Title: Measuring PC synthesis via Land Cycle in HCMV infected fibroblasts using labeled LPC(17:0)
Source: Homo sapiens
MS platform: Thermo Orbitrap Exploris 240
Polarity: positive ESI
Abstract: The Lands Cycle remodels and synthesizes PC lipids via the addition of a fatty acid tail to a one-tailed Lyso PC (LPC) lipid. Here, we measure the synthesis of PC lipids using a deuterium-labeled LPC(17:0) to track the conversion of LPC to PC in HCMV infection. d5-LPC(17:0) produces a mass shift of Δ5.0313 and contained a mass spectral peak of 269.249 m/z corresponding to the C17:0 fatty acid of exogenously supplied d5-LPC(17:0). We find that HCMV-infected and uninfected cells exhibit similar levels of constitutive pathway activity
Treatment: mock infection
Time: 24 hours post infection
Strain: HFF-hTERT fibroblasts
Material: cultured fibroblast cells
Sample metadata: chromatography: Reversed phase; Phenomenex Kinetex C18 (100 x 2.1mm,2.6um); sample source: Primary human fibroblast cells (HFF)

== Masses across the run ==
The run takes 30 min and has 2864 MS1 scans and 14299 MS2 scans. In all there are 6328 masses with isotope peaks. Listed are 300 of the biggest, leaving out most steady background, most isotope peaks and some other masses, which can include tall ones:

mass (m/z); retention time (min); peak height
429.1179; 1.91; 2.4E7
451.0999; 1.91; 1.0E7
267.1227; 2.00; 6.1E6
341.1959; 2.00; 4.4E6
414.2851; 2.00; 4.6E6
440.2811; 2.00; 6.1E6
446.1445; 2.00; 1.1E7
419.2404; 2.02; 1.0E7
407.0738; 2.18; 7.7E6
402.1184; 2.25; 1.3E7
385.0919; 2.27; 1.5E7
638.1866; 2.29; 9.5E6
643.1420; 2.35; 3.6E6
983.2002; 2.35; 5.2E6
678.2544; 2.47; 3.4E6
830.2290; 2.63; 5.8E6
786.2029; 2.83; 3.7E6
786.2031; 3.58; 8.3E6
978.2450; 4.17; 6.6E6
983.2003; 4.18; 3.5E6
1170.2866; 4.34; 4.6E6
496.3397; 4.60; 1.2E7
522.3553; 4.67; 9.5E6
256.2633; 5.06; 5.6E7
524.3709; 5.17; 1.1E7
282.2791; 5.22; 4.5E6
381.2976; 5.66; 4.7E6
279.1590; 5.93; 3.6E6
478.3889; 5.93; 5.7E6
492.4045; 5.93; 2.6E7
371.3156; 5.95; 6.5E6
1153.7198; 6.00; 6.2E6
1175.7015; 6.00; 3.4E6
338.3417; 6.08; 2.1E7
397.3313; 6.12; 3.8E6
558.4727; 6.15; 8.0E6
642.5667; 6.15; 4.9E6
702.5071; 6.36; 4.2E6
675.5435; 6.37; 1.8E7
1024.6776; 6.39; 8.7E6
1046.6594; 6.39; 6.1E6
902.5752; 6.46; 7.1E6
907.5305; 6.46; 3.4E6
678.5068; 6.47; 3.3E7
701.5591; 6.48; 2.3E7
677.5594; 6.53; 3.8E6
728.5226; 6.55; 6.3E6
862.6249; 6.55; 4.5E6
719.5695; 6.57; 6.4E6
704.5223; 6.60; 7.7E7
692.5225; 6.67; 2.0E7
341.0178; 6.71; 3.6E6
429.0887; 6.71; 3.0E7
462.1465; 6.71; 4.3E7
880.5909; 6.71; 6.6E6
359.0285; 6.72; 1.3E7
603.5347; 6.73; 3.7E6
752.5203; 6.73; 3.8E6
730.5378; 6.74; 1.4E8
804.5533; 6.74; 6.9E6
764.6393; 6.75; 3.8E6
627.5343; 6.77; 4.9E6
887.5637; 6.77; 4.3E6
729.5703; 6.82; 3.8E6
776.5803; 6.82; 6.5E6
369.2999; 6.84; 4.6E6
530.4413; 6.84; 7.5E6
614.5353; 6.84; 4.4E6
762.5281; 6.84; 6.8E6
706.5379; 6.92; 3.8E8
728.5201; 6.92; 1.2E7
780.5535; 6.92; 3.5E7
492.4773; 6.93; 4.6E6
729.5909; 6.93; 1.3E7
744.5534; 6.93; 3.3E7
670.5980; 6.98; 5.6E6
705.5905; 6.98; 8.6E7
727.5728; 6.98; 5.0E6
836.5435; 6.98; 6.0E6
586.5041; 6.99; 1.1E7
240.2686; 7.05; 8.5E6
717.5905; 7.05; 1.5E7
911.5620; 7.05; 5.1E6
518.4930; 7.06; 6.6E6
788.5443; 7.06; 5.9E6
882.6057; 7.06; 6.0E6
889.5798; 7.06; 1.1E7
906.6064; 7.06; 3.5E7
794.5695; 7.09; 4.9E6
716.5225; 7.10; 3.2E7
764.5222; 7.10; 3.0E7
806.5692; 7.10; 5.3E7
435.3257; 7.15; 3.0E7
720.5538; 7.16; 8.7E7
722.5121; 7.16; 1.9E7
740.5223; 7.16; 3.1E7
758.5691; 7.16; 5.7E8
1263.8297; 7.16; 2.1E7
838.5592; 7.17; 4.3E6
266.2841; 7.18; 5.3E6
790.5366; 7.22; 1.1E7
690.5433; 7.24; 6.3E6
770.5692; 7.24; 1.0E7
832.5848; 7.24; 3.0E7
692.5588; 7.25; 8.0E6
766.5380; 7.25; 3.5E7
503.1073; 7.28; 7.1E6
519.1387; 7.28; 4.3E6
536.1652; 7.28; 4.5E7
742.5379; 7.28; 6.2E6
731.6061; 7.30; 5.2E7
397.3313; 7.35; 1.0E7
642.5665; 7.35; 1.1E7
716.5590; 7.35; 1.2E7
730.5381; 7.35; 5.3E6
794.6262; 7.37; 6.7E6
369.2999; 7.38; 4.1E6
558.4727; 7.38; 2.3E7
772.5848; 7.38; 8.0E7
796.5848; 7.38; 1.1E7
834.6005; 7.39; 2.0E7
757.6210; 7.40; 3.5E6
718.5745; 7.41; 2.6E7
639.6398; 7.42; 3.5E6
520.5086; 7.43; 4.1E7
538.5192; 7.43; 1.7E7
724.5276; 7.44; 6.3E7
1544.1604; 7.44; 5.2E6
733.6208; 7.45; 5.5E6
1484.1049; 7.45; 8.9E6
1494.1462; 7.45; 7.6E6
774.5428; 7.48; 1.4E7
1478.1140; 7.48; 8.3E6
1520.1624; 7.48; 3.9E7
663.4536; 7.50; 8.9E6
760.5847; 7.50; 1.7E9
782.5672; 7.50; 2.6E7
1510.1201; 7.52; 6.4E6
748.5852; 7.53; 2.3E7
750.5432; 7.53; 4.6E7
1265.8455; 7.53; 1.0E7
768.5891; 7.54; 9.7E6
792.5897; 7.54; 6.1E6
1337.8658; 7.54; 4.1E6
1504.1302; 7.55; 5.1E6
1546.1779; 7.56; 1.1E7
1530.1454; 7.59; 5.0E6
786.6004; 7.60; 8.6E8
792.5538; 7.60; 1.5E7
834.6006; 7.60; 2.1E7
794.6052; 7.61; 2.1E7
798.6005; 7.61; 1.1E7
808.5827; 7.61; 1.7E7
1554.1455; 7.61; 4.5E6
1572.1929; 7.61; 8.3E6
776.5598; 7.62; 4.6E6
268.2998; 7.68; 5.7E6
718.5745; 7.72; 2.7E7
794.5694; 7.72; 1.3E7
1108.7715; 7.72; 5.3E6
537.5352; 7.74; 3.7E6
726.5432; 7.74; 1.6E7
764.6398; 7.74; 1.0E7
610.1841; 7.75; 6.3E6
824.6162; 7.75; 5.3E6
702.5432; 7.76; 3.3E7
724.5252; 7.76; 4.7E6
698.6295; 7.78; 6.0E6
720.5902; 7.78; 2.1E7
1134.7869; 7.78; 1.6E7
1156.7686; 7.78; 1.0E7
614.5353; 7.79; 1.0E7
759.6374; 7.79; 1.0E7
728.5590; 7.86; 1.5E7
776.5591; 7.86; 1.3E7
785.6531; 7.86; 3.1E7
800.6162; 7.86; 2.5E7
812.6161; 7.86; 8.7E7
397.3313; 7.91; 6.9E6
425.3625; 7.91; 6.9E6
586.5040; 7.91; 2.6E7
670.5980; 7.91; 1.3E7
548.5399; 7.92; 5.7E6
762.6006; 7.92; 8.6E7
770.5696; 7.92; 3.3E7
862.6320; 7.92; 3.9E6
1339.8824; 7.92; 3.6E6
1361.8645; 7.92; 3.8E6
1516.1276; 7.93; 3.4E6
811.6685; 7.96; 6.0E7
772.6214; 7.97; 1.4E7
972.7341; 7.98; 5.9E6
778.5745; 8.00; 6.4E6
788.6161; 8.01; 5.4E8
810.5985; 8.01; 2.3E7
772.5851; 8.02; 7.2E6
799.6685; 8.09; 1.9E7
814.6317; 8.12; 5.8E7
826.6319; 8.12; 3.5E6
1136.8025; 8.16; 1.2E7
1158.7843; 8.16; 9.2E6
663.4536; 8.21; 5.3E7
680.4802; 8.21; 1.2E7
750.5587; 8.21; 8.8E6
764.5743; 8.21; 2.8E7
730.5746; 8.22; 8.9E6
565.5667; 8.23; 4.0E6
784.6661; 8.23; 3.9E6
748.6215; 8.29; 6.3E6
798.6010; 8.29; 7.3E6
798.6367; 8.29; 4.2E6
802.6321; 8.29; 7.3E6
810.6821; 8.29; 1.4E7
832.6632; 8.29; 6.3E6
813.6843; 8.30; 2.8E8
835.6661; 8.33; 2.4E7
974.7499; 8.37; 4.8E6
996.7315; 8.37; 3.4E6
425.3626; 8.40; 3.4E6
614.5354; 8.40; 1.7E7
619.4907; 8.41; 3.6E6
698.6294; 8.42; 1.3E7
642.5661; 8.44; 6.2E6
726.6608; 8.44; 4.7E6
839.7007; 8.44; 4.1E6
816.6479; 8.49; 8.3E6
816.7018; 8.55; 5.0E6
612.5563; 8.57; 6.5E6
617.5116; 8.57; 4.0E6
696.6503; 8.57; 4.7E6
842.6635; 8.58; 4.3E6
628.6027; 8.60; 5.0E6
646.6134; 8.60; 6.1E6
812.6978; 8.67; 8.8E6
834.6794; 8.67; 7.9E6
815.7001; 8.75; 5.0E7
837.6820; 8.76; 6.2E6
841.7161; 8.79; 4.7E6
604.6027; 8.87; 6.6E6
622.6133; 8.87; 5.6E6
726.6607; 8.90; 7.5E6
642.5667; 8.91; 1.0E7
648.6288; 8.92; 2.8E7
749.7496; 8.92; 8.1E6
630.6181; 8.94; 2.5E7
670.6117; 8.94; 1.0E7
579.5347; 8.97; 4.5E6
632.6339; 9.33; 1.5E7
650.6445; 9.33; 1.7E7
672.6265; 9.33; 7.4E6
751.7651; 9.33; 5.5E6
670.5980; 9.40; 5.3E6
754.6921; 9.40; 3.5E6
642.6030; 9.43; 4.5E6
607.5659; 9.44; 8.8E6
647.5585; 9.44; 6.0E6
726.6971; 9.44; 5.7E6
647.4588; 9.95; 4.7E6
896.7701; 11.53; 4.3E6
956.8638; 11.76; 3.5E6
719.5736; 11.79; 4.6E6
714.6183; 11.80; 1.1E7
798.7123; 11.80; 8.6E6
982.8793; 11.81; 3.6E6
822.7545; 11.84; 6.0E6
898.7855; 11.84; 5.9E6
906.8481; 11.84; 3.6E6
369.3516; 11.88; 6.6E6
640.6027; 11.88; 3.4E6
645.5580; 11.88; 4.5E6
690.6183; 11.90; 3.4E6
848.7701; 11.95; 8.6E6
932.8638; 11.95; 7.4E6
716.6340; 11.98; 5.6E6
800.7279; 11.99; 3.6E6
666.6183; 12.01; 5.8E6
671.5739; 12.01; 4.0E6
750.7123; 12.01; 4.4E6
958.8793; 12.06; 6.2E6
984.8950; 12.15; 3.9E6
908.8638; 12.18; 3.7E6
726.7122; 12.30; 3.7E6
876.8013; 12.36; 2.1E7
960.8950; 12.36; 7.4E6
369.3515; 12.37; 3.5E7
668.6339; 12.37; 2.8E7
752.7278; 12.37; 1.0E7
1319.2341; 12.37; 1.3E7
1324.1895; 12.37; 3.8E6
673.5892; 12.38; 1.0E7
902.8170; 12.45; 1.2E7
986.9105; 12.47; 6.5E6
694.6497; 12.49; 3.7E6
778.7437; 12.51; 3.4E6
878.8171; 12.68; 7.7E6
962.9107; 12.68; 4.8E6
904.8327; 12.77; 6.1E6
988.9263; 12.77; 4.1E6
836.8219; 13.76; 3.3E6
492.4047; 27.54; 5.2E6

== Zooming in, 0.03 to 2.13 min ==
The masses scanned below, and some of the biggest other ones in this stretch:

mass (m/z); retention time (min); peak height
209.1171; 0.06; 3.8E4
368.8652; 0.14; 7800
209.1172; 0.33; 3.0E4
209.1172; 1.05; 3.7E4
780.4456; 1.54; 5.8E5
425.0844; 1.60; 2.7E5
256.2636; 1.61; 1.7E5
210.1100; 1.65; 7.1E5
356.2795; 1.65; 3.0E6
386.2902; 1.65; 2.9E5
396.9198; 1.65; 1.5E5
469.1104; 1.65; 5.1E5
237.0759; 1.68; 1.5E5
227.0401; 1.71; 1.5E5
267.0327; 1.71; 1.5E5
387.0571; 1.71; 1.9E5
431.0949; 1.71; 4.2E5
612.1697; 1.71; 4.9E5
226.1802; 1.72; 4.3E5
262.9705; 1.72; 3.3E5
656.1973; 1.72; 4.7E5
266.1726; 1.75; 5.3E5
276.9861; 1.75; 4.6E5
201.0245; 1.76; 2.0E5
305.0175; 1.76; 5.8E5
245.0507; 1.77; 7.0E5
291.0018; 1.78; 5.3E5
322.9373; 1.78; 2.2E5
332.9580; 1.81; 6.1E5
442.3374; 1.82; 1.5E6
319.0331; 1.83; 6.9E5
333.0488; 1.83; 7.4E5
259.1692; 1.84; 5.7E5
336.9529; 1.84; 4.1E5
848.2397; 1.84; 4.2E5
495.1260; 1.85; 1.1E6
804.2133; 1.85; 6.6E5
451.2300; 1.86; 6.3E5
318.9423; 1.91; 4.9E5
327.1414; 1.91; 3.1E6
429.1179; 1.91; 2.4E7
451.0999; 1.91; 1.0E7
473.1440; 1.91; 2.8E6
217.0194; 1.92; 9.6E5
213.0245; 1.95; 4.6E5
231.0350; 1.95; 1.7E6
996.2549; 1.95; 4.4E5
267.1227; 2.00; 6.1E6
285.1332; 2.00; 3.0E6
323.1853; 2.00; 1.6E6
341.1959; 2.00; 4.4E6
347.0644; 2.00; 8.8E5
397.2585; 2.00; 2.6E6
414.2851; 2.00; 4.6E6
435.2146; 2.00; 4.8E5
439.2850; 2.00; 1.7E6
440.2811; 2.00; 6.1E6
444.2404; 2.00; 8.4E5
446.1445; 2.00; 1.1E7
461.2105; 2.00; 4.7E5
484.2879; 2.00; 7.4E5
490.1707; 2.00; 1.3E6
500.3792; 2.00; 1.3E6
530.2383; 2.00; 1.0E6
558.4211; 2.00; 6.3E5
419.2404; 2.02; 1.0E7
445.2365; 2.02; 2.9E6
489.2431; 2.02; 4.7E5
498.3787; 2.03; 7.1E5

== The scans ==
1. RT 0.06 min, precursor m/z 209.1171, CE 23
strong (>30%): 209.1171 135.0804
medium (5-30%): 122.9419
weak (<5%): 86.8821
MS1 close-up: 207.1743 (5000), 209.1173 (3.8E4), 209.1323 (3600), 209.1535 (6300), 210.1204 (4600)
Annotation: Ion formula C12H17O3+; adduct and structure open. Estimated probability 0.98.
Peaks:
  135.0804 C9H11O+ (loss of C3H6O2)
  209.1171 C12H17O3+ precursor

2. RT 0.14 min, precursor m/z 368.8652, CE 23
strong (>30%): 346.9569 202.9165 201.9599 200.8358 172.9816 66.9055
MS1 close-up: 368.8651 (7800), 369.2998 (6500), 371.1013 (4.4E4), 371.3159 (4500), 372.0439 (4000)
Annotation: Likely inorganic or metal-containing ion. Estimated probability 0.65.

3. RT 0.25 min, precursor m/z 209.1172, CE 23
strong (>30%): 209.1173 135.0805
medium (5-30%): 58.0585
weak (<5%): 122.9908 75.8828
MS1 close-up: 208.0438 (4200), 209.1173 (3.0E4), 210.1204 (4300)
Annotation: Ion formula C12H17O3+; adduct and structure open. Estimated probability 0.98.
Peaks:
  135.0805 C9H11O+ (loss of C3H6O2)
  209.1173 C12H17O3+ precursor

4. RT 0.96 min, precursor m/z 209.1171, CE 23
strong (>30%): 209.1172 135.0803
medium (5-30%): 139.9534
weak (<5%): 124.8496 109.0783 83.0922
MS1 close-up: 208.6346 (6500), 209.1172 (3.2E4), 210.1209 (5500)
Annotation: Ion formula C12H17O3+; adduct and structure open. Estimated probability 0.93.
Peaks:
  135.0803 C9H11O+ (loss of C3H6O2)
  209.1172 C12H17O3+ precursor

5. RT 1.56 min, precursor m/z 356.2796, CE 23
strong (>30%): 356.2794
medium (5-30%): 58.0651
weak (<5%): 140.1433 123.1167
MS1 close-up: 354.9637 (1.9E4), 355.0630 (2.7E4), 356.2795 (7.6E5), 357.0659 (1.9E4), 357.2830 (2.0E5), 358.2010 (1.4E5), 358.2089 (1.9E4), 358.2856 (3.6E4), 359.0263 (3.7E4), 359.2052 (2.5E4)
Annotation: C20H38NO4+; most likely C20H37NO4 as [M+H]+. No structure assigned. Estimated probability 0.98. Class: Fatty Acyls.
Structure candidates for C20H37NO4 [M+H]+, most likely first:
  COC(=O)CCCCCCCCC(=O)OC1CC(C)(C)NC(C)(C)C1 (in silico) 0.11
  CCC(C)(CC(C)(C)C(=O)OC)C(=O)OC1CC(C)(C)NC(C)(C)C1 0.03
  other 0.86
Peaks:
  58.0651 C3H8N+
  123.1167 C9H15+
  140.1433 C9H18N+
  356.2794 C20H38NO4+ precursor

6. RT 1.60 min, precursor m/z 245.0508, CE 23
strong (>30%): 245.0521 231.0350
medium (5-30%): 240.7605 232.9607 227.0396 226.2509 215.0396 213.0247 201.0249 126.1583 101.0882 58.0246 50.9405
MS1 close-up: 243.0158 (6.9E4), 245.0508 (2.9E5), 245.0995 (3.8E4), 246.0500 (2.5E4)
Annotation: Precursor loses CH4O to 213.0247. Formula candidates: C10H14ClN2OS+, score 0.30; C9H14N2O2PS+, score 0.25.

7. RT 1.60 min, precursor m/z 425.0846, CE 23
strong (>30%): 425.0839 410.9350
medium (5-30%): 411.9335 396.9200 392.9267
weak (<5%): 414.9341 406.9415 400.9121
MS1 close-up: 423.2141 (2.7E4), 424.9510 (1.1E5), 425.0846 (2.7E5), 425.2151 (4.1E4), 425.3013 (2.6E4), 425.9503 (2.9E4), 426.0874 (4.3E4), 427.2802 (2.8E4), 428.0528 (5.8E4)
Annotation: Likely inorganic or metal-containing ion. Estimated probability 0.80.

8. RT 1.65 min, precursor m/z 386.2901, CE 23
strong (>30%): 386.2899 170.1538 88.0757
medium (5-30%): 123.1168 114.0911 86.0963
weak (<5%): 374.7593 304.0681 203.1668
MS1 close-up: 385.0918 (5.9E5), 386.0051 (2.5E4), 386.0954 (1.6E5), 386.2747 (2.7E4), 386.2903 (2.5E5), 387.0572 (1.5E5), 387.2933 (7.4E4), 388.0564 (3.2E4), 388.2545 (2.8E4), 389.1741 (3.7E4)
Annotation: Ion formula C21H40NO5+; adduct and structure open. Estimated probability 1.00. Class: Fatty Acyls.
Peaks:
  86.0963 C5H12N+
  88.0757 C4H10NO+
  114.0911 C6H12NO+
  123.1168 C9H15+
  170.1538 C10H20NO+
  203.1668 C14H21N+•
  386.2899 C21H40NO5+ precursor

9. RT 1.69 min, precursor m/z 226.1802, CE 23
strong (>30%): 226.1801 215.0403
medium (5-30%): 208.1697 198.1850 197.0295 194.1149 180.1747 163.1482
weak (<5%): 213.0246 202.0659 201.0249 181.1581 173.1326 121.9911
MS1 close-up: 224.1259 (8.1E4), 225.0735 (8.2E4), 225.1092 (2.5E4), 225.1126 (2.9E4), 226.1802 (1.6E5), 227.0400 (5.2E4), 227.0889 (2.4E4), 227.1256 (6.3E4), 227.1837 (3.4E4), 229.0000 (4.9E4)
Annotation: Tentative composition C13H24NO2+. A better scan would help confirm this.

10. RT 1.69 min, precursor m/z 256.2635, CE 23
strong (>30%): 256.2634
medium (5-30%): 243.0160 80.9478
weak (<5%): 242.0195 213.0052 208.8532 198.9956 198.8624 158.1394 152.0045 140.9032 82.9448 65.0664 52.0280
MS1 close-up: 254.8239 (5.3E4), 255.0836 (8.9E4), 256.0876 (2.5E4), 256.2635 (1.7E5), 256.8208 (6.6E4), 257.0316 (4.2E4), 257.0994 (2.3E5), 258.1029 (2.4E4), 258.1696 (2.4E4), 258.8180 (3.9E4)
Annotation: Tentative composition C16H34NO+. A better scan would help confirm this.

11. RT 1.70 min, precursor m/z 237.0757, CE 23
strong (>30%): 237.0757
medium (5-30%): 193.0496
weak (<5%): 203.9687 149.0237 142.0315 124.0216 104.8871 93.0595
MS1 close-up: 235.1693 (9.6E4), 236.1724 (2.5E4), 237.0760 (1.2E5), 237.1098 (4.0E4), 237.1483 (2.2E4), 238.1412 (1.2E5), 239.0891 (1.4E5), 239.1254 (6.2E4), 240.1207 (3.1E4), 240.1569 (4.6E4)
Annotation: Tentative composition C12H13O5+. Estimated probability 0.78.
Structure candidates, most likely first:
  Bis(2-Hydroxyethyl) terephthalate, O=C(OCCO)c1ccc(C(=O)OCCO)cc1 as [M+H-H2O]+ 0.14
  O=C1OCCOCCOC(=O)c2ccccc21 as [M+H]+ 0.05
  O=C1OCCOCCOC(=O)c2cccc1c2 as [M+H]+ 0.04
  other 0.77
Peaks:
  149.0237 C8H5O3+ (loss of C4H8O2)
  193.0496 C10H9O4+ (loss of C2H4O)
  237.0757 C12H13O5+ precursor

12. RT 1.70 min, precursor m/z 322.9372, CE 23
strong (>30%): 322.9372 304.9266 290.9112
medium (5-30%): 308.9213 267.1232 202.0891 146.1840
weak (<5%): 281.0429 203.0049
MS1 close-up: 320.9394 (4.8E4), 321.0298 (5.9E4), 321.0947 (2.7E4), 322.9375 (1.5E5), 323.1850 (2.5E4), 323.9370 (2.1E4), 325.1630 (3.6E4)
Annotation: Likely inorganic or metal-containing ion. Estimated probability 0.80.

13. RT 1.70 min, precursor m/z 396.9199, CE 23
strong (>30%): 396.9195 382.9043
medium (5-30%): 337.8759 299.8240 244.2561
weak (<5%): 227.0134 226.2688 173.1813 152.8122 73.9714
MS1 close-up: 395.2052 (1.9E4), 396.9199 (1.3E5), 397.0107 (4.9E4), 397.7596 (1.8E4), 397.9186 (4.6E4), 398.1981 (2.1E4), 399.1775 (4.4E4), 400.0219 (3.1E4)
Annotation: Likely inorganic or metal-containing ion. Estimated probability 0.65.

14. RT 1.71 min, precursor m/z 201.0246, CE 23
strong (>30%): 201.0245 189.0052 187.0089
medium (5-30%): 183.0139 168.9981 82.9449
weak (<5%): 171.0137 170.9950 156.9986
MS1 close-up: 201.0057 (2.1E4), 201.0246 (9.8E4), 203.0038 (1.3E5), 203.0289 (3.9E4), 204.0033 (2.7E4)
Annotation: Precursor loses H2O to 183.0139, CH4O to 168.9981.

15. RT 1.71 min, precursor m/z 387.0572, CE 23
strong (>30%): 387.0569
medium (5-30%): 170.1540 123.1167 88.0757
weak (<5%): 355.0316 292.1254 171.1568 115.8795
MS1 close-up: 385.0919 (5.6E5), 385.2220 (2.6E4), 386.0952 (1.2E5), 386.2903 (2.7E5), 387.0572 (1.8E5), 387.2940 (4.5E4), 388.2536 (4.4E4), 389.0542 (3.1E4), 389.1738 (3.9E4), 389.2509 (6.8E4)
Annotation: Precursor loses CH4O to 355.0316.

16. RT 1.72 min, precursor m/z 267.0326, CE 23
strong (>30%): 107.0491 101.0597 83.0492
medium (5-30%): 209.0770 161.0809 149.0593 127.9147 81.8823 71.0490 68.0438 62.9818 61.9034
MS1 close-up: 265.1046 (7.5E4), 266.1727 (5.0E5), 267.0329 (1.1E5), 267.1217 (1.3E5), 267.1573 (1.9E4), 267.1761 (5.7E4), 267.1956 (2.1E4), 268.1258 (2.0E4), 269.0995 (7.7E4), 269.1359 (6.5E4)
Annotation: Unknown. The spectrum may be mixed.

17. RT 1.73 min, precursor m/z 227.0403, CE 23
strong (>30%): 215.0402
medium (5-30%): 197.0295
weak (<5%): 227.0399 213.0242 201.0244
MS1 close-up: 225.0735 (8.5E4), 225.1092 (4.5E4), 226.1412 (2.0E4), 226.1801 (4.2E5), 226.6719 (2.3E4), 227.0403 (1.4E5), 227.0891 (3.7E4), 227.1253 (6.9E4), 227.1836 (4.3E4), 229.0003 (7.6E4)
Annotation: Formula candidates: C10H12ClN2S+, score 0.58; C7H15O4S2+, score 0.24. Top candidate: [M+H]+ of C10H11ClN2S. If C10H12ClN2S+: fragment formulas: 213.0242 C9H10ClN2S+, 201.0244 C8H10ClN2S+. The spectrum may be mixed.

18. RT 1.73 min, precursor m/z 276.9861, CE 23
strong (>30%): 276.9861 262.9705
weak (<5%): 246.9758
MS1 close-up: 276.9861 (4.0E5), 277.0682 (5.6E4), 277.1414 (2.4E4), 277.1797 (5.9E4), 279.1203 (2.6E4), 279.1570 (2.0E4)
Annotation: Likely inorganic or metal-containing ion. Estimated probability 0.80.

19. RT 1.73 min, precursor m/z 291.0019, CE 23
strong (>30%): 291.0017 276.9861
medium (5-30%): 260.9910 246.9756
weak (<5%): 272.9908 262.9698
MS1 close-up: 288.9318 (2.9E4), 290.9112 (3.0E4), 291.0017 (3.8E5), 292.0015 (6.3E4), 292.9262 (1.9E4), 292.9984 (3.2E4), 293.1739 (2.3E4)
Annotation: Likely inorganic or metal-containing ion. Estimated probability 0.80.

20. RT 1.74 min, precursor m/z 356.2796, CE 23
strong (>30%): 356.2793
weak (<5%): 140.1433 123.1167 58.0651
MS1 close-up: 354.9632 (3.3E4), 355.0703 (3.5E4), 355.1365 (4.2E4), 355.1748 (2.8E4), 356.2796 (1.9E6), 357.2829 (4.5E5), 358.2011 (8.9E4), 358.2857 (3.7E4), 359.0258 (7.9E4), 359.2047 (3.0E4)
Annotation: C20H38NO4+; most likely C20H37NO4 as [M+H]+. No structure assigned. Estimated probability 0.98. Class: Fatty Acyls.
Structure candidates for C20H37NO4 [M+H]+, most likely first:
  COC(=O)CCCCCCCCC(=O)OC1CC(C)(C)NC(C)(C)C1 (in silico) 0.11
  CCC(C)(CC(C)(C)C(=O)OC)C(=O)OC1CC(C)(C)NC(C)(C)C1 0.03
  other 0.86
Peaks:
  58.0651 C3H8N+
  123.1167 C9H15+
  140.1433 C9H18N+
  356.2793 C20H38NO4+ precursor

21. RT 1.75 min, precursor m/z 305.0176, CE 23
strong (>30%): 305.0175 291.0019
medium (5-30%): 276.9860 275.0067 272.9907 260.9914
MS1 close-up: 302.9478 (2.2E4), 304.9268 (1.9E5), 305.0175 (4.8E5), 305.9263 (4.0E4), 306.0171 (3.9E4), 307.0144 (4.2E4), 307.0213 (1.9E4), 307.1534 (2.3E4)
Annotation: Likely metal adduct ion. Estimated probability 0.82.

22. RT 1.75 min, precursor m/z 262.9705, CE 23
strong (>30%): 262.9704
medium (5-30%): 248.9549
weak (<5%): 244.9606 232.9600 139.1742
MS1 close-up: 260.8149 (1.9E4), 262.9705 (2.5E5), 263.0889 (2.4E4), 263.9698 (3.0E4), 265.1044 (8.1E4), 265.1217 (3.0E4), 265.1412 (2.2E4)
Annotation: Likely inorganic or metal-containing ion. A better scan would help confirm this. Estimated probability 0.78.

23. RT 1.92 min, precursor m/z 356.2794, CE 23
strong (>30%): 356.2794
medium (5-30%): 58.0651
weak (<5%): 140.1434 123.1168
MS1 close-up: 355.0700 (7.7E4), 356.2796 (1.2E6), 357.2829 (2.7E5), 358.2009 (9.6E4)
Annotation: C20H38NO4+; most likely C20H37NO4 as [M+H]+. No structure assigned. Estimated probability 0.96. Class: Fatty Acyls.
Peaks:
  58.0651 C3H8N+
  123.1168 C9H15+
  140.1434 C9H18N+
  356.2794 C20H38NO4+ precursor

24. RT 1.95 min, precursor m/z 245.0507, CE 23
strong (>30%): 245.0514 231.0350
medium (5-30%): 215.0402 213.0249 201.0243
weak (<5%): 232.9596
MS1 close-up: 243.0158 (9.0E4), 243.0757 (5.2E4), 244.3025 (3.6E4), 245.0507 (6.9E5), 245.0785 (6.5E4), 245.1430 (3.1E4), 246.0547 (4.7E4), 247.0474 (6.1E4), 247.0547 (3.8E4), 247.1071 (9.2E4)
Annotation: Precursor loses CH4O to 213.0249. Formula candidates: C7H17O5S2+, score 0.23; C9H14N2O2PS+, score 0.15.

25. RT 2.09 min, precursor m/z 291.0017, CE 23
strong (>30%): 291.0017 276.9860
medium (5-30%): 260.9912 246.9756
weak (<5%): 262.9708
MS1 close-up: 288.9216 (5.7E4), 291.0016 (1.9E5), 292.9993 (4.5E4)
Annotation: Likely inorganic or metal-containing ion. Estimated probability 0.80.

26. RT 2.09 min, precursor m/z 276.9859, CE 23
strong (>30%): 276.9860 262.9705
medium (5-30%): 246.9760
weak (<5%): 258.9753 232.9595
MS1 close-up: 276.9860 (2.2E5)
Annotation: Likely inorganic or metal-containing ion. Estimated probability 0.80.

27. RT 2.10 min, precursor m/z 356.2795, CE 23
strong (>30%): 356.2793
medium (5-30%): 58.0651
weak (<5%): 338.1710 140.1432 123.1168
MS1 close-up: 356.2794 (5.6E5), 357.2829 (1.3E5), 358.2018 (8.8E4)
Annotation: C20H38NO4+; most likely C20H37NO4 as [M+H]+. No structure assigned. Estimated probability 0.71.
Peaks:
  58.0651 C3H8N+
  123.1168 C9H15+
  140.1432 C9H18N+
  356.2793 C20H38NO4+ precursor

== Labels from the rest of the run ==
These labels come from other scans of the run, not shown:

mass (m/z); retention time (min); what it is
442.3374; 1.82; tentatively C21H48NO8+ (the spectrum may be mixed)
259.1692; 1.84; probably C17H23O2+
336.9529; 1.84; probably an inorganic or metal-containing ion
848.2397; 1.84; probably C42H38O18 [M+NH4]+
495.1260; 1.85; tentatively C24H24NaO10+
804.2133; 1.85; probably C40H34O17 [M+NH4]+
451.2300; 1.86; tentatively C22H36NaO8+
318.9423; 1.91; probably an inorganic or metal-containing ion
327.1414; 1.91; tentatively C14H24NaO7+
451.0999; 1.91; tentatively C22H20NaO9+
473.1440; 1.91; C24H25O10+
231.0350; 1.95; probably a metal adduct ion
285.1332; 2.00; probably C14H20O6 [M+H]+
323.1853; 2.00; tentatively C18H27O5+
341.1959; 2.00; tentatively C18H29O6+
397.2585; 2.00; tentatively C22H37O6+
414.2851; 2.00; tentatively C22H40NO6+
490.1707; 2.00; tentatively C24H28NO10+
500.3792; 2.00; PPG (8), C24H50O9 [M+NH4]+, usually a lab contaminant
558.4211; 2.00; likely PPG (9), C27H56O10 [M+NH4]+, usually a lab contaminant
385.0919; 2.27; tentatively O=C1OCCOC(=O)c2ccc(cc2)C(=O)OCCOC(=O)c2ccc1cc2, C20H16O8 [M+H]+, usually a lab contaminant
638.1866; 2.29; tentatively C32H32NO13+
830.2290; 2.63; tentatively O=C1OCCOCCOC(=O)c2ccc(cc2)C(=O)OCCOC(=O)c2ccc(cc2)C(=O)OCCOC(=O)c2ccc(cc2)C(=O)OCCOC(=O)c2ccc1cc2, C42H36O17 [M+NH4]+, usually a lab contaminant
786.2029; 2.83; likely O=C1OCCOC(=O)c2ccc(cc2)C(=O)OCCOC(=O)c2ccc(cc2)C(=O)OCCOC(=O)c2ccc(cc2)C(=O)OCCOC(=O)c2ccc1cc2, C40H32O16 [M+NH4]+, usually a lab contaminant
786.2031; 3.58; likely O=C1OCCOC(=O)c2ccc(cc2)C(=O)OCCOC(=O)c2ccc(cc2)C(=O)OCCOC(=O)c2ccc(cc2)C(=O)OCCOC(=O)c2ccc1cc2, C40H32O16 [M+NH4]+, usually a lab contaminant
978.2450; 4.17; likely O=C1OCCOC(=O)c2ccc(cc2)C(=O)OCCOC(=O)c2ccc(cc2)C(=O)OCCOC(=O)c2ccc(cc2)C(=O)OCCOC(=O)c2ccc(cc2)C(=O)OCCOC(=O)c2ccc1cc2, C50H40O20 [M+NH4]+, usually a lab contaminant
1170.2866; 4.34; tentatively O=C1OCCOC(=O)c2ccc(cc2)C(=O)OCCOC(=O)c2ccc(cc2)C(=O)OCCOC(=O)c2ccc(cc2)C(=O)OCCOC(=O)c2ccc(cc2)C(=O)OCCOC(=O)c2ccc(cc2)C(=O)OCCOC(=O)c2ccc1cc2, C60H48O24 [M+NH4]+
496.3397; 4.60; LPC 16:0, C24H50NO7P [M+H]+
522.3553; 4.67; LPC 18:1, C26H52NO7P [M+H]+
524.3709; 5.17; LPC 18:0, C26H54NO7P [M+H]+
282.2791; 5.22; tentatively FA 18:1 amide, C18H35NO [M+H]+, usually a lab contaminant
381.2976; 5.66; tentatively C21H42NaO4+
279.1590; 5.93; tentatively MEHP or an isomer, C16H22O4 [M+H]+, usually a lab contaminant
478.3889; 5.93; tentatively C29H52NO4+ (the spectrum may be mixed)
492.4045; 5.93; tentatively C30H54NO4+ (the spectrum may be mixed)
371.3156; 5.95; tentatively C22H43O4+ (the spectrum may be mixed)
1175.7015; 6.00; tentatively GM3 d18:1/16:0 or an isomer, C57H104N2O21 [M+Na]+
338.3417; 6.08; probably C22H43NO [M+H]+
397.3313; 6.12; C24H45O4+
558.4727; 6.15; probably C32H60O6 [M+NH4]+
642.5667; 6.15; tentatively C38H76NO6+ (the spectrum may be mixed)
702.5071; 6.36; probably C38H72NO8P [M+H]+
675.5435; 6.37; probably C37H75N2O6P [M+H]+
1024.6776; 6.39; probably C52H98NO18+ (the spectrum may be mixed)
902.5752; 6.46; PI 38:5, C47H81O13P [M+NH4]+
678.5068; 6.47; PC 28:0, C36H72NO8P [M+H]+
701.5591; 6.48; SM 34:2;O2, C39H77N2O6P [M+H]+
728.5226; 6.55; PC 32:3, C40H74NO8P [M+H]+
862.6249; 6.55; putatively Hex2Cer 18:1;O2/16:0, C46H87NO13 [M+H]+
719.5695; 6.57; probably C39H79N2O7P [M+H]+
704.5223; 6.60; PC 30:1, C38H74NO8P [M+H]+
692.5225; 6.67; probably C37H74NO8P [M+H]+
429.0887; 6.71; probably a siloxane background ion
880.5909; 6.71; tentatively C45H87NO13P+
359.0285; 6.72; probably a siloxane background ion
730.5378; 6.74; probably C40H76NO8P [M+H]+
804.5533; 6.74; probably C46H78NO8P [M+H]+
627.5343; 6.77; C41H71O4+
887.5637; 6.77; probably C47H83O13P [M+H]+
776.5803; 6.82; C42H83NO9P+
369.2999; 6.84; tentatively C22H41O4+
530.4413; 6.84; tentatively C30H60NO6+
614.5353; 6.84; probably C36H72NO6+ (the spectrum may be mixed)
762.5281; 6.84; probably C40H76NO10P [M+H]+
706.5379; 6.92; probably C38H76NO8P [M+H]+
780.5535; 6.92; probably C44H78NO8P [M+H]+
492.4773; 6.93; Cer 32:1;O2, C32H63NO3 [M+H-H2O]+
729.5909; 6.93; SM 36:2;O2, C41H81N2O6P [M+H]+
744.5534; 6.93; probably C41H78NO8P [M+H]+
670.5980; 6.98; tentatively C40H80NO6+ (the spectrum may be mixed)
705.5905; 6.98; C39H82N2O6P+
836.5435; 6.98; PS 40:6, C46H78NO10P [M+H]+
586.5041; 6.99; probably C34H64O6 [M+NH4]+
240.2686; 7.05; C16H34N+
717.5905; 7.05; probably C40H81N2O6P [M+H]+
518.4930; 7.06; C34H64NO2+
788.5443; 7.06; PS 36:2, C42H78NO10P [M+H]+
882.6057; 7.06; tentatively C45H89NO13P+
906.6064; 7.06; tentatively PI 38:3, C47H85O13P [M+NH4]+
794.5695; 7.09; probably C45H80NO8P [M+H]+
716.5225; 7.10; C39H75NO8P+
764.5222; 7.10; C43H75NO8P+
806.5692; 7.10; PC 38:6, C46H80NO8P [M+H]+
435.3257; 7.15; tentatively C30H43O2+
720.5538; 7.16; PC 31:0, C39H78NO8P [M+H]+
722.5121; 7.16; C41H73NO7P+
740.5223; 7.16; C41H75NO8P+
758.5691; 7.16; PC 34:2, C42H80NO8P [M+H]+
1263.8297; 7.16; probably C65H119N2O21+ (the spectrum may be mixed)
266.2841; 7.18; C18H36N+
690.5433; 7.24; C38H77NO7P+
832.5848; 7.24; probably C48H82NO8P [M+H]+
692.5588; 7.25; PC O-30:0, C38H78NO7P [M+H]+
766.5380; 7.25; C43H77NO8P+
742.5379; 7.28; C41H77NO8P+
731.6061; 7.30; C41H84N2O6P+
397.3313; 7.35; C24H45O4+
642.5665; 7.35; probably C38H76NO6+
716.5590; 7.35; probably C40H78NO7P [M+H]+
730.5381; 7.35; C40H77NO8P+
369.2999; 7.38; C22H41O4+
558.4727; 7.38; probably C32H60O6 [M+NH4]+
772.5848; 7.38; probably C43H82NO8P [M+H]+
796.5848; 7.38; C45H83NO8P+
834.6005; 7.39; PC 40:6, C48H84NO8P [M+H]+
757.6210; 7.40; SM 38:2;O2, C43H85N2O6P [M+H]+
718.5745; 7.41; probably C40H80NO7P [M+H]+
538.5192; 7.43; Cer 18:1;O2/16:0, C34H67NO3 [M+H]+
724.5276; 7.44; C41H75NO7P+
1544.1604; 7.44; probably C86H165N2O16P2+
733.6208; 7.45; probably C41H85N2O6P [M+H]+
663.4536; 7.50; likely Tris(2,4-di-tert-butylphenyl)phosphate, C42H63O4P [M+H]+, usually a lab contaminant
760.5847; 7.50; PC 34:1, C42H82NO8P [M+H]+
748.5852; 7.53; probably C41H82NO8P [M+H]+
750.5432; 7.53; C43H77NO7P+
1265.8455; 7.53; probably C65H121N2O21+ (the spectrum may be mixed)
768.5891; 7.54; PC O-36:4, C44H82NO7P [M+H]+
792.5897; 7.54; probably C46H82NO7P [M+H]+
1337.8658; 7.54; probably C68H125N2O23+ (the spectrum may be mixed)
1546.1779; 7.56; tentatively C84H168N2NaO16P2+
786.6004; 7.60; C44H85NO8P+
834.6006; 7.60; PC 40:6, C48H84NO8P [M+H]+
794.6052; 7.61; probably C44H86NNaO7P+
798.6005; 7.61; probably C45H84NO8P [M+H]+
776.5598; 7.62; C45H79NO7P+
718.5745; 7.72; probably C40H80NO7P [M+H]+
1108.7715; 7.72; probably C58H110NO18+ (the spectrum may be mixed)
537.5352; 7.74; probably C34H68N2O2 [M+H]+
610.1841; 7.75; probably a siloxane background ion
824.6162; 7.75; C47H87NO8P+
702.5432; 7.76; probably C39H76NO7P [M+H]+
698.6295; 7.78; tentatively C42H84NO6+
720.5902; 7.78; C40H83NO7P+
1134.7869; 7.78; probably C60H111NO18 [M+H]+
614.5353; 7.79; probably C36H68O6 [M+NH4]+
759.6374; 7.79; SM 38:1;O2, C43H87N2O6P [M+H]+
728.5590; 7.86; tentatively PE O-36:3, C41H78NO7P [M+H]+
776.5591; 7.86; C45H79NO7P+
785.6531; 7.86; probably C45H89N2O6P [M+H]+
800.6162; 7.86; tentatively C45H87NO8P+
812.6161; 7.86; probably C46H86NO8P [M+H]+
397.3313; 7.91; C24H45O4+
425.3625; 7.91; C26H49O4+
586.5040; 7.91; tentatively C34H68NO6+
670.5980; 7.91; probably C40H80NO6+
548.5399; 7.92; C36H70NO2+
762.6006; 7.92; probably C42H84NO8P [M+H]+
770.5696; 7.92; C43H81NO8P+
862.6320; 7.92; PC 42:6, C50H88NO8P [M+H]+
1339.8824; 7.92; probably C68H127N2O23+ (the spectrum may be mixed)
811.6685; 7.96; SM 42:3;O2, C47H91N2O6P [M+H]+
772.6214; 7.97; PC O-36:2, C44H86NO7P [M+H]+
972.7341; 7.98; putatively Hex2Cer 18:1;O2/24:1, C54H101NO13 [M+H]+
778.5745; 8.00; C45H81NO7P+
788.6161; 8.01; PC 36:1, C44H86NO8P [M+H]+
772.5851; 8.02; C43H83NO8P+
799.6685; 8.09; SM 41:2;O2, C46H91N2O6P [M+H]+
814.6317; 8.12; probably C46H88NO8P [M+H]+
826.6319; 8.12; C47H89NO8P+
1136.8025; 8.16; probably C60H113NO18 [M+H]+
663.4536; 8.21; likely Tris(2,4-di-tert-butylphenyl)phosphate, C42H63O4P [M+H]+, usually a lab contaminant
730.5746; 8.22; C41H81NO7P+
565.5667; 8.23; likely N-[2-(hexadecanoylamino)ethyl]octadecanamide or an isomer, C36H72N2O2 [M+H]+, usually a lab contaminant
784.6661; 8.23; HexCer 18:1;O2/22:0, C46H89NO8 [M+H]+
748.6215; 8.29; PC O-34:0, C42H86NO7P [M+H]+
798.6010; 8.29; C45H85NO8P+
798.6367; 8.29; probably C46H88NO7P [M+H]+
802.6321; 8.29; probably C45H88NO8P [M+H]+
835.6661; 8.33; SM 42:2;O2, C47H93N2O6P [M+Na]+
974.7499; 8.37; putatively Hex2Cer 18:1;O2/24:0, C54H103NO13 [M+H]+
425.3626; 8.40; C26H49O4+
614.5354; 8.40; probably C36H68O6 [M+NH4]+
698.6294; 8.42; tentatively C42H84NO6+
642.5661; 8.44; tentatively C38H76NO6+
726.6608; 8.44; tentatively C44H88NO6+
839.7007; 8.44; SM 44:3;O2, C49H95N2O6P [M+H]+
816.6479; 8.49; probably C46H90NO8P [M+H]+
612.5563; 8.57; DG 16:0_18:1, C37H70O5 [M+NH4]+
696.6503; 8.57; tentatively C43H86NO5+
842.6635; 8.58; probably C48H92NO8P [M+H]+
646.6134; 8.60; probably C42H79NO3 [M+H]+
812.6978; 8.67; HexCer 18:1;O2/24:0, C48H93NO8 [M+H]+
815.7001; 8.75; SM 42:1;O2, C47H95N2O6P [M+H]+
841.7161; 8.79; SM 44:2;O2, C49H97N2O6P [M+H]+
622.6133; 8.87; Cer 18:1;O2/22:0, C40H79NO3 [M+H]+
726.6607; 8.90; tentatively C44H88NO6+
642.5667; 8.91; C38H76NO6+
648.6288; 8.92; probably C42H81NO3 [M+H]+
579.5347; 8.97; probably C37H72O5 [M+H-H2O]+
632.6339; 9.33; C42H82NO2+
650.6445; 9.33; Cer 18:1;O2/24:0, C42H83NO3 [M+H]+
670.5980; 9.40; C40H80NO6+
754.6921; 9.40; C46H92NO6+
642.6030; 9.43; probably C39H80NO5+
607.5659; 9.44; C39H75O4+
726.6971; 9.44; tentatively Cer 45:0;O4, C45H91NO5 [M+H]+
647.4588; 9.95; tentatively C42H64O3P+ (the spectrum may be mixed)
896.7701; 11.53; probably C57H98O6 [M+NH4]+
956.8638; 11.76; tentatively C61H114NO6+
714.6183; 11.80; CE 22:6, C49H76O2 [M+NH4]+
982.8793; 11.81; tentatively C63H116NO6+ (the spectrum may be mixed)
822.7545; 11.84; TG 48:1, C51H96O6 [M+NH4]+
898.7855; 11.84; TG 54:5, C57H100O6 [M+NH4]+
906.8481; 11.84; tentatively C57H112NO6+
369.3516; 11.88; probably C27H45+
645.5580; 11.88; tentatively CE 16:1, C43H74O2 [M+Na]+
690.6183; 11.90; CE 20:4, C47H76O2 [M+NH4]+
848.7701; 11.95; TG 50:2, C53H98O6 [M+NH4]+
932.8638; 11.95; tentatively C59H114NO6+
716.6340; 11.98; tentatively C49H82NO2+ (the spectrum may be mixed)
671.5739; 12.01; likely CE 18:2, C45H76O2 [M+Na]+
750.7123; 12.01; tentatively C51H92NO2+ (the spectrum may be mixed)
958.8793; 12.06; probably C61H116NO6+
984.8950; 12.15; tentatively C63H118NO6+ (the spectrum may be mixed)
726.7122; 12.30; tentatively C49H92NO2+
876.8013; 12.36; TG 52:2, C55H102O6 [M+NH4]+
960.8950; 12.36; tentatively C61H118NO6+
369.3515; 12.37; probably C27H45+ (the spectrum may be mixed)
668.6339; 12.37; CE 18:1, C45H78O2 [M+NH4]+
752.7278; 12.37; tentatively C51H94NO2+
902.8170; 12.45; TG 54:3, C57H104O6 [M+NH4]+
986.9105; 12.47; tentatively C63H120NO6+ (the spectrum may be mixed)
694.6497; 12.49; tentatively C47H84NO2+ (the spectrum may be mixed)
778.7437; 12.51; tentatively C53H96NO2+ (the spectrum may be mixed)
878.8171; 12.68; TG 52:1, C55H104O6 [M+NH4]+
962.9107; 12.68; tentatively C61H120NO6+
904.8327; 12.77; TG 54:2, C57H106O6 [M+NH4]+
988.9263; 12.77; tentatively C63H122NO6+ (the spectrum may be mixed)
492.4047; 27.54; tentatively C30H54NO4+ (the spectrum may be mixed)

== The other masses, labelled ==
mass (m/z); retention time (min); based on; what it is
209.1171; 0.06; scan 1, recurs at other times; C12H17O3+ (perhaps background, or a peak's tail)
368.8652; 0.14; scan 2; probably an inorganic or metal-containing ion
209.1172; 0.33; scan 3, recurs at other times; C12H17O3+ (perhaps background, or a peak's tail)
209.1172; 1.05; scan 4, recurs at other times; C12H17O3+ (perhaps background, or a peak's tail)
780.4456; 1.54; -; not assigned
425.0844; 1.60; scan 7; probably an inorganic or metal-containing ion
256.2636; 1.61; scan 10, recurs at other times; tentatively C16H34NO+ (perhaps background, or a peak's tail)
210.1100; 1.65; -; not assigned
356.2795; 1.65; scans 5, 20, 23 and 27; probably C20H37NO4 [M+H]+
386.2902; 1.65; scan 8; C21H40NO5+
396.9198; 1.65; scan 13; probably an inorganic or metal-containing ion
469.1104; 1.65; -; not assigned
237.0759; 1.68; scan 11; tentatively C12H13O5+
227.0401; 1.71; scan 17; not assigned
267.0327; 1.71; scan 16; not assigned
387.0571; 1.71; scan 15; not assigned
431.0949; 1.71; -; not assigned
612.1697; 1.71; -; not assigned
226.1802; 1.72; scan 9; tentatively C13H24NO2+
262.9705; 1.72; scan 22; probably an inorganic or metal-containing ion
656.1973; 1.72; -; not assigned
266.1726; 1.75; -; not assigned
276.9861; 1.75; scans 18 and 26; probably an inorganic or metal-containing ion
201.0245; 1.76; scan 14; not assigned
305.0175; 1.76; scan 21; probably a metal adduct ion
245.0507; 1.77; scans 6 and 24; not assigned
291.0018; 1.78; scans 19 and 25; probably an inorganic or metal-containing ion
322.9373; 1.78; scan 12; probably an inorganic or metal-containing ion
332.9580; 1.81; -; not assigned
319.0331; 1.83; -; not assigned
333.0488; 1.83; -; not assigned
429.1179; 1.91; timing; probably [M+H]+ of the molecule that gives 451.0999 (tentatively C22H20O9)
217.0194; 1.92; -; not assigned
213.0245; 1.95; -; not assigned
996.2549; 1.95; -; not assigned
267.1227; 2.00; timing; probably [M+H-H2O]+ of the molecule that gives 285.1332 (C14H20O6)
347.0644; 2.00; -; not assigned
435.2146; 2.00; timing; probably [M+K]+ of the molecule that gives 414.2851 (tentatively C22H36O6)
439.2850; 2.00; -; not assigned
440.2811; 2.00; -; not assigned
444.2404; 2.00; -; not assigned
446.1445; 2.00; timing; probably [M+NH4]+ of the molecule that gives 451.0999 (tentatively C22H20O9)
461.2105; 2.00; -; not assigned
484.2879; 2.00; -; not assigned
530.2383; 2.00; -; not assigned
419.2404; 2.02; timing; probably [M+Na]+ of the molecule that gives 414.2851 (tentatively C22H36O6)
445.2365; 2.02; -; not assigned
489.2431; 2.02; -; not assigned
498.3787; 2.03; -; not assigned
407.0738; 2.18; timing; probably [M+Na]+ of the molecule that gives 385.0919 (C20H16O8), usually a lab contaminant
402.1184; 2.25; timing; probably [M+NH4]+ of the molecule that gives 385.0919 (C20H16O8), usually a lab contaminant
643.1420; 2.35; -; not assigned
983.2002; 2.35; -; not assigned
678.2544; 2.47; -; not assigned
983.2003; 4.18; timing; probably [M+Na]+ of the molecule that gives 978.2450 (C50H40O20), usually a lab contaminant
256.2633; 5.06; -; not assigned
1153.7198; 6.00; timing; probably [M+H]+ of the molecule that gives 1175.7015 (tentatively GM3 d18:1/16:0 or an isomer)
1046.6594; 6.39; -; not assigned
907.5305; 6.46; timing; probably [M+Na]+ of the molecule that gives 902.5752 (PI 38:5)
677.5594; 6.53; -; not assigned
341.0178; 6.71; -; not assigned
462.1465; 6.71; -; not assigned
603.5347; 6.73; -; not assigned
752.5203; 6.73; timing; probably [M+Na]+ of the molecule that gives 730.5378 (C40H76NO8P)
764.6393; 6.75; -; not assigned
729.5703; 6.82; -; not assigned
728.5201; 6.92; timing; probably [M+Na]+ of the molecule that gives 706.5379 (C38H76NO8P)
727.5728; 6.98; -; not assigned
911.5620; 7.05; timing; probably [M+Na]+ of the molecule that gives 906.6064 (tentatively PI 38:3)
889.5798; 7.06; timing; probably [M+H]+ of the molecule that gives 906.6064 (tentatively PI 38:3)
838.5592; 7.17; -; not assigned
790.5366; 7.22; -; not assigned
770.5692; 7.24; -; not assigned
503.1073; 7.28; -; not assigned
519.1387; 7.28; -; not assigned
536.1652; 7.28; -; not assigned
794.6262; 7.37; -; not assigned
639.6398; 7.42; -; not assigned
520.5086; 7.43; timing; probably [M+H-H2O]+ of the molecule that gives 538.5192 (Cer 18:1;O2/16:0)
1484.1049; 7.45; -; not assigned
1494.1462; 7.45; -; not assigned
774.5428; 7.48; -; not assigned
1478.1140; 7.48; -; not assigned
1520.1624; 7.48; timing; probably [2M+H]+ of the molecule that gives 760.5847 (PC 34:1)
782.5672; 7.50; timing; probably [M+Na]+ of the molecule that gives 760.5847 (PC 34:1)
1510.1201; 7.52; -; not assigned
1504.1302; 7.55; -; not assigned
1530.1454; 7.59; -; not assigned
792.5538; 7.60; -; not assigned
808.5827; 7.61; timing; probably [M+Na]+ of the molecule that gives 786.6004 (C44H84NO8P)
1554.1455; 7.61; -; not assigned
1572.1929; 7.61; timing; probably [2M+H]+ of the molecule that gives 786.6004 (C44H84NO8P)
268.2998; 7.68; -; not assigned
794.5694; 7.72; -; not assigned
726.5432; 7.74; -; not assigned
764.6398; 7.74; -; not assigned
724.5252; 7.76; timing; probably [M+Na]+ of the molecule that gives 702.5432 (C39H76NO7P)
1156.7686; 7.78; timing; probably [M+Na]+ of the molecule that gives 1134.7869 (C60H111NO18)
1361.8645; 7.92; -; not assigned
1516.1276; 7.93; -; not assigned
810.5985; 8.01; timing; probably [M+Na]+ of the molecule that gives 788.6161 (PC 36:1)
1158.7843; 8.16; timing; probably [M+Na]+ of the molecule that gives 1136.8025 (C60H113NO18)
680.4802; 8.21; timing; probably [M+NH4]+ of the molecule that gives 663.4536 (likely Tris(2,4-di-tert-butylphenyl)phosphate), usually a lab contaminant
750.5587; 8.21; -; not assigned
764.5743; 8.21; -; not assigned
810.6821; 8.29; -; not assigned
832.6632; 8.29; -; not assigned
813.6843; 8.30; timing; probably [M+H]+ of the molecule that gives 835.6661 (SM 42:2;O2)
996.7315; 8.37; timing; probably [M+Na]+ of the molecule that gives 974.7499 (putatively Hex2Cer 18:1;O2/24:0)
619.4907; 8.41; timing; probably [M+Na]+ of the molecule that gives 614.5354 (C36H68O6)
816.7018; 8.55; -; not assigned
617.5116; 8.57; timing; probably [M+Na]+ of the molecule that gives 612.5563 (DG 16:0_18:1)
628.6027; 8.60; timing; probably [M+H-H2O]+ of the molecule that gives 646.6134 (C42H79NO3)
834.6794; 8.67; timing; probably [M+Na]+ of the molecule that gives 812.6978 (HexCer 18:1;O2/24:0)
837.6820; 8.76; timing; probably [M+Na]+ of the molecule that gives 815.7001 (SM 42:1;O2)
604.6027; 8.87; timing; probably [M+H-H2O]+ of the molecule that gives 622.6133 (Cer 18:1;O2/22:0)
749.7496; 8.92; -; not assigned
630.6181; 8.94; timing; probably [M+H-H2O]+ of the molecule that gives 648.6288 (C42H81NO3)
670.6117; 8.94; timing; probably [M+Na]+ of the molecule that gives 648.6288 (C42H81NO3)
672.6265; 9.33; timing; probably [M+Na]+ of the molecule that gives 650.6445 (Cer 18:1;O2/24:0)
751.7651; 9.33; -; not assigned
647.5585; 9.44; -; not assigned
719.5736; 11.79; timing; probably [M+Na]+ of the molecule that gives 714.6183 (CE 22:6)
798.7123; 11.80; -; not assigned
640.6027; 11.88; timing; probably [M+NH4]+ of the molecule that gives 645.5580 (tentatively CE 16:1)
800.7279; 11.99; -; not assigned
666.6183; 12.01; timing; probably [M+NH4]+ of the molecule that gives 671.5739 (likely CE 18:2)
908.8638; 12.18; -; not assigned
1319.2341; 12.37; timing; probably [2M+NH4]+ of the molecule that gives 668.6339 (CE 18:1)
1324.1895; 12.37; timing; probably [2M+Na]+ of the molecule that gives 668.6339 (CE 18:1)
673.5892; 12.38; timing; probably [M+Na]+ of the molecule that gives 668.6339 (CE 18:1)
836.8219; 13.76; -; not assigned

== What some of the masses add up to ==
- At 1.91 min, 3 masses probably come from one molecule, C22H20O9: 451.0999 [M+Na]+, 429.1179 [M+H]+ and 446.1445 [M+NH4]+.
- At 2.00 min, 2 masses probably come from one molecule, C14H20O6: 285.1332 [M+H]+ and 267.1227 [M+H-H2O]+.
- At 2.00 min, 3 masses probably come from one molecule, C22H36O6: 414.2851 [M+NH4]+, 419.2404 [M+Na]+ and 435.2146 [M+K]+.
- At 2.27 min, 3 masses probably come from one molecule, tentatively O=C1OCCOC(=O)c2ccc(cc2)C(=O)OCCOC(=O)c2ccc1cc2 (C20H16O8), usually a lab contaminant: 385.0919 [M+H]+, 407.0738 [M+Na]+ and 402.1184 [M+NH4]+.
- At 4.17 min, 2 masses probably come from one molecule, likely O=C1OCCOC(=O)c2ccc(cc2)C(=O)OCCOC(=O)c2ccc(cc2)C(=O)OCCOC(=O)c2ccc(cc2)C(=O)OCCOC(=O)c2ccc(cc2)C(=O)OCCOC(=O)c2ccc1cc2 (C50H40O20), usually a lab contaminant: 978.2450 [M+NH4]+ and 983.2003 [M+Na]+.
- At 6.00 min, 2 masses probably come from one molecule, tentatively GM3 d18:1/16:0 or an isomer (C57H104N2O21): 1175.7015 [M+Na]+ and 1153.7198 [M+H]+.
- At 6.46 min, 2 masses probably come from one molecule, PI 38:5 (C47H81O13P): 902.5752 [M+NH4]+ and 907.5305 [M+Na]+.
- At 6.74 min, 2 masses probably come from one molecule, C40H76NO8P: 730.5378 [M+H]+ and 752.5203 [M+Na]+.
- At 6.92 min, 2 masses probably come from one molecule, C38H76NO8P: 706.5379 [M+H]+ and 728.5201 [M+Na]+.
- At 7.06 min, 3 masses probably come from one molecule, tentatively PI 38:3 (C47H85O13P): 906.6064 [M+NH4]+, 889.5798 [M+H]+ and 911.5620 [M+Na]+.
- At 7.43 min, 2 masses probably come from one molecule, Cer 18:1;O2/16:0 (C34H67NO3): 538.5192 [M+H]+ and 520.5086 [M+H-H2O]+.
- At 7.50 min, 3 masses probably come from one molecule, PC 34:1 (C42H82NO8P): 760.5847 [M+H]+, 782.5672 [M+Na]+ and 1520.1624 [2M+H]+.
- At 7.60 min, 3 masses probably come from one molecule, C44H84NO8P: 786.6004 [M+H]+, 808.5827 [M+Na]+ and 1572.1929 [2M+H]+.
- At 7.76 min, 2 masses probably come from one molecule, C39H76NO7P: 702.5432 [M+H]+ and 724.5252 [M+Na]+.
- At 7.78 min, 2 masses probably come from one molecule, C60H111NO18: 1134.7869 [M+H]+ and 1156.7686 [M+Na]+.
- At 8.01 min, 2 masses probably come from one molecule, PC 36:1 (C44H86NO8P): 788.6161 [M+H]+ and 810.5985 [M+Na]+.
- At 8.16 min, 2 masses probably come from one molecule, C60H113NO18: 1136.8025 [M+H]+ and 1158.7843 [M+Na]+.
- At 8.21 min, 2 masses probably come from one molecule, likely Tris(2,4-di-tert-butylphenyl)phosphate (C42H63O4P), usually a lab contaminant: 663.4536 [M+H]+ and 680.4802 [M+NH4]+.
- At 8.33 min, 2 masses probably come from one molecule, SM 42:2;O2 (C47H93N2O6P): 835.6661 [M+Na]+ and 813.6843 [M+H]+.
- At 8.37 min, 2 masses probably come from one molecule, putatively Hex2Cer 18:1;O2/24:0 (C54H103NO13): 974.7499 [M+H]+ and 996.7315 [M+Na]+.
- At 8.40 min, 2 masses probably come from one molecule, C36H68O6: 614.5354 [M+NH4]+ and 619.4907 [M+Na]+.
- At 8.57 min, 2 masses probably come from one molecule, DG 16:0_18:1 (C37H70O5): 612.5563 [M+NH4]+ and 617.5116 [M+Na]+.
- At 8.60 min, 2 masses probably come from one molecule, C42H79NO3: 646.6134 [M+H]+ and 628.6027 [M+H-H2O]+.
- At 8.67 min, 2 masses probably come from one molecule, HexCer 18:1;O2/24:0 (C48H93NO8): 812.6978 [M+H]+ and 834.6794 [M+Na]+.
- At 8.75 min, 2 masses probably come from one molecule, SM 42:1;O2 (C47H95N2O6P): 815.7001 [M+H]+ and 837.6820 [M+Na]+.
- At 8.87 min, 2 masses probably come from one molecule, Cer 18:1;O2/22:0 (C40H79NO3): 622.6133 [M+H]+ and 604.6027 [M+H-H2O]+.
- At 8.92 min, 3 masses probably come from one molecule, C42H81NO3: 648.6288 [M+H]+, 670.6117 [M+Na]+ and 630.6181 [M+H-H2O]+.
- At 9.33 min, 2 masses probably come from one molecule, Cer 18:1;O2/24:0 (C42H83NO3): 650.6445 [M+H]+ and 672.6265 [M+Na]+.
- At 11.80 min, 2 masses probably come from one molecule, CE 22:6 (C49H76O2): 714.6183 [M+NH4]+ and 719.5736 [M+Na]+.
- At 11.88 min, 2 masses probably come from one molecule, tentatively CE 16:1 (C43H74O2): 645.5580 [M+Na]+ and 640.6027 [M+NH4]+.
- At 12.01 min, 2 masses probably come from one molecule, likely CE 18:2 (C45H76O2): 671.5739 [M+Na]+ and 666.6183 [M+NH4]+.
- At 12.37 min, 4 masses probably come from one molecule, CE 18:1 (C45H78O2): 668.6339 [M+NH4]+, 673.5892 [M+Na]+, 1324.1895 [2M+Na]+ and 1319.2341 [2M+NH4]+.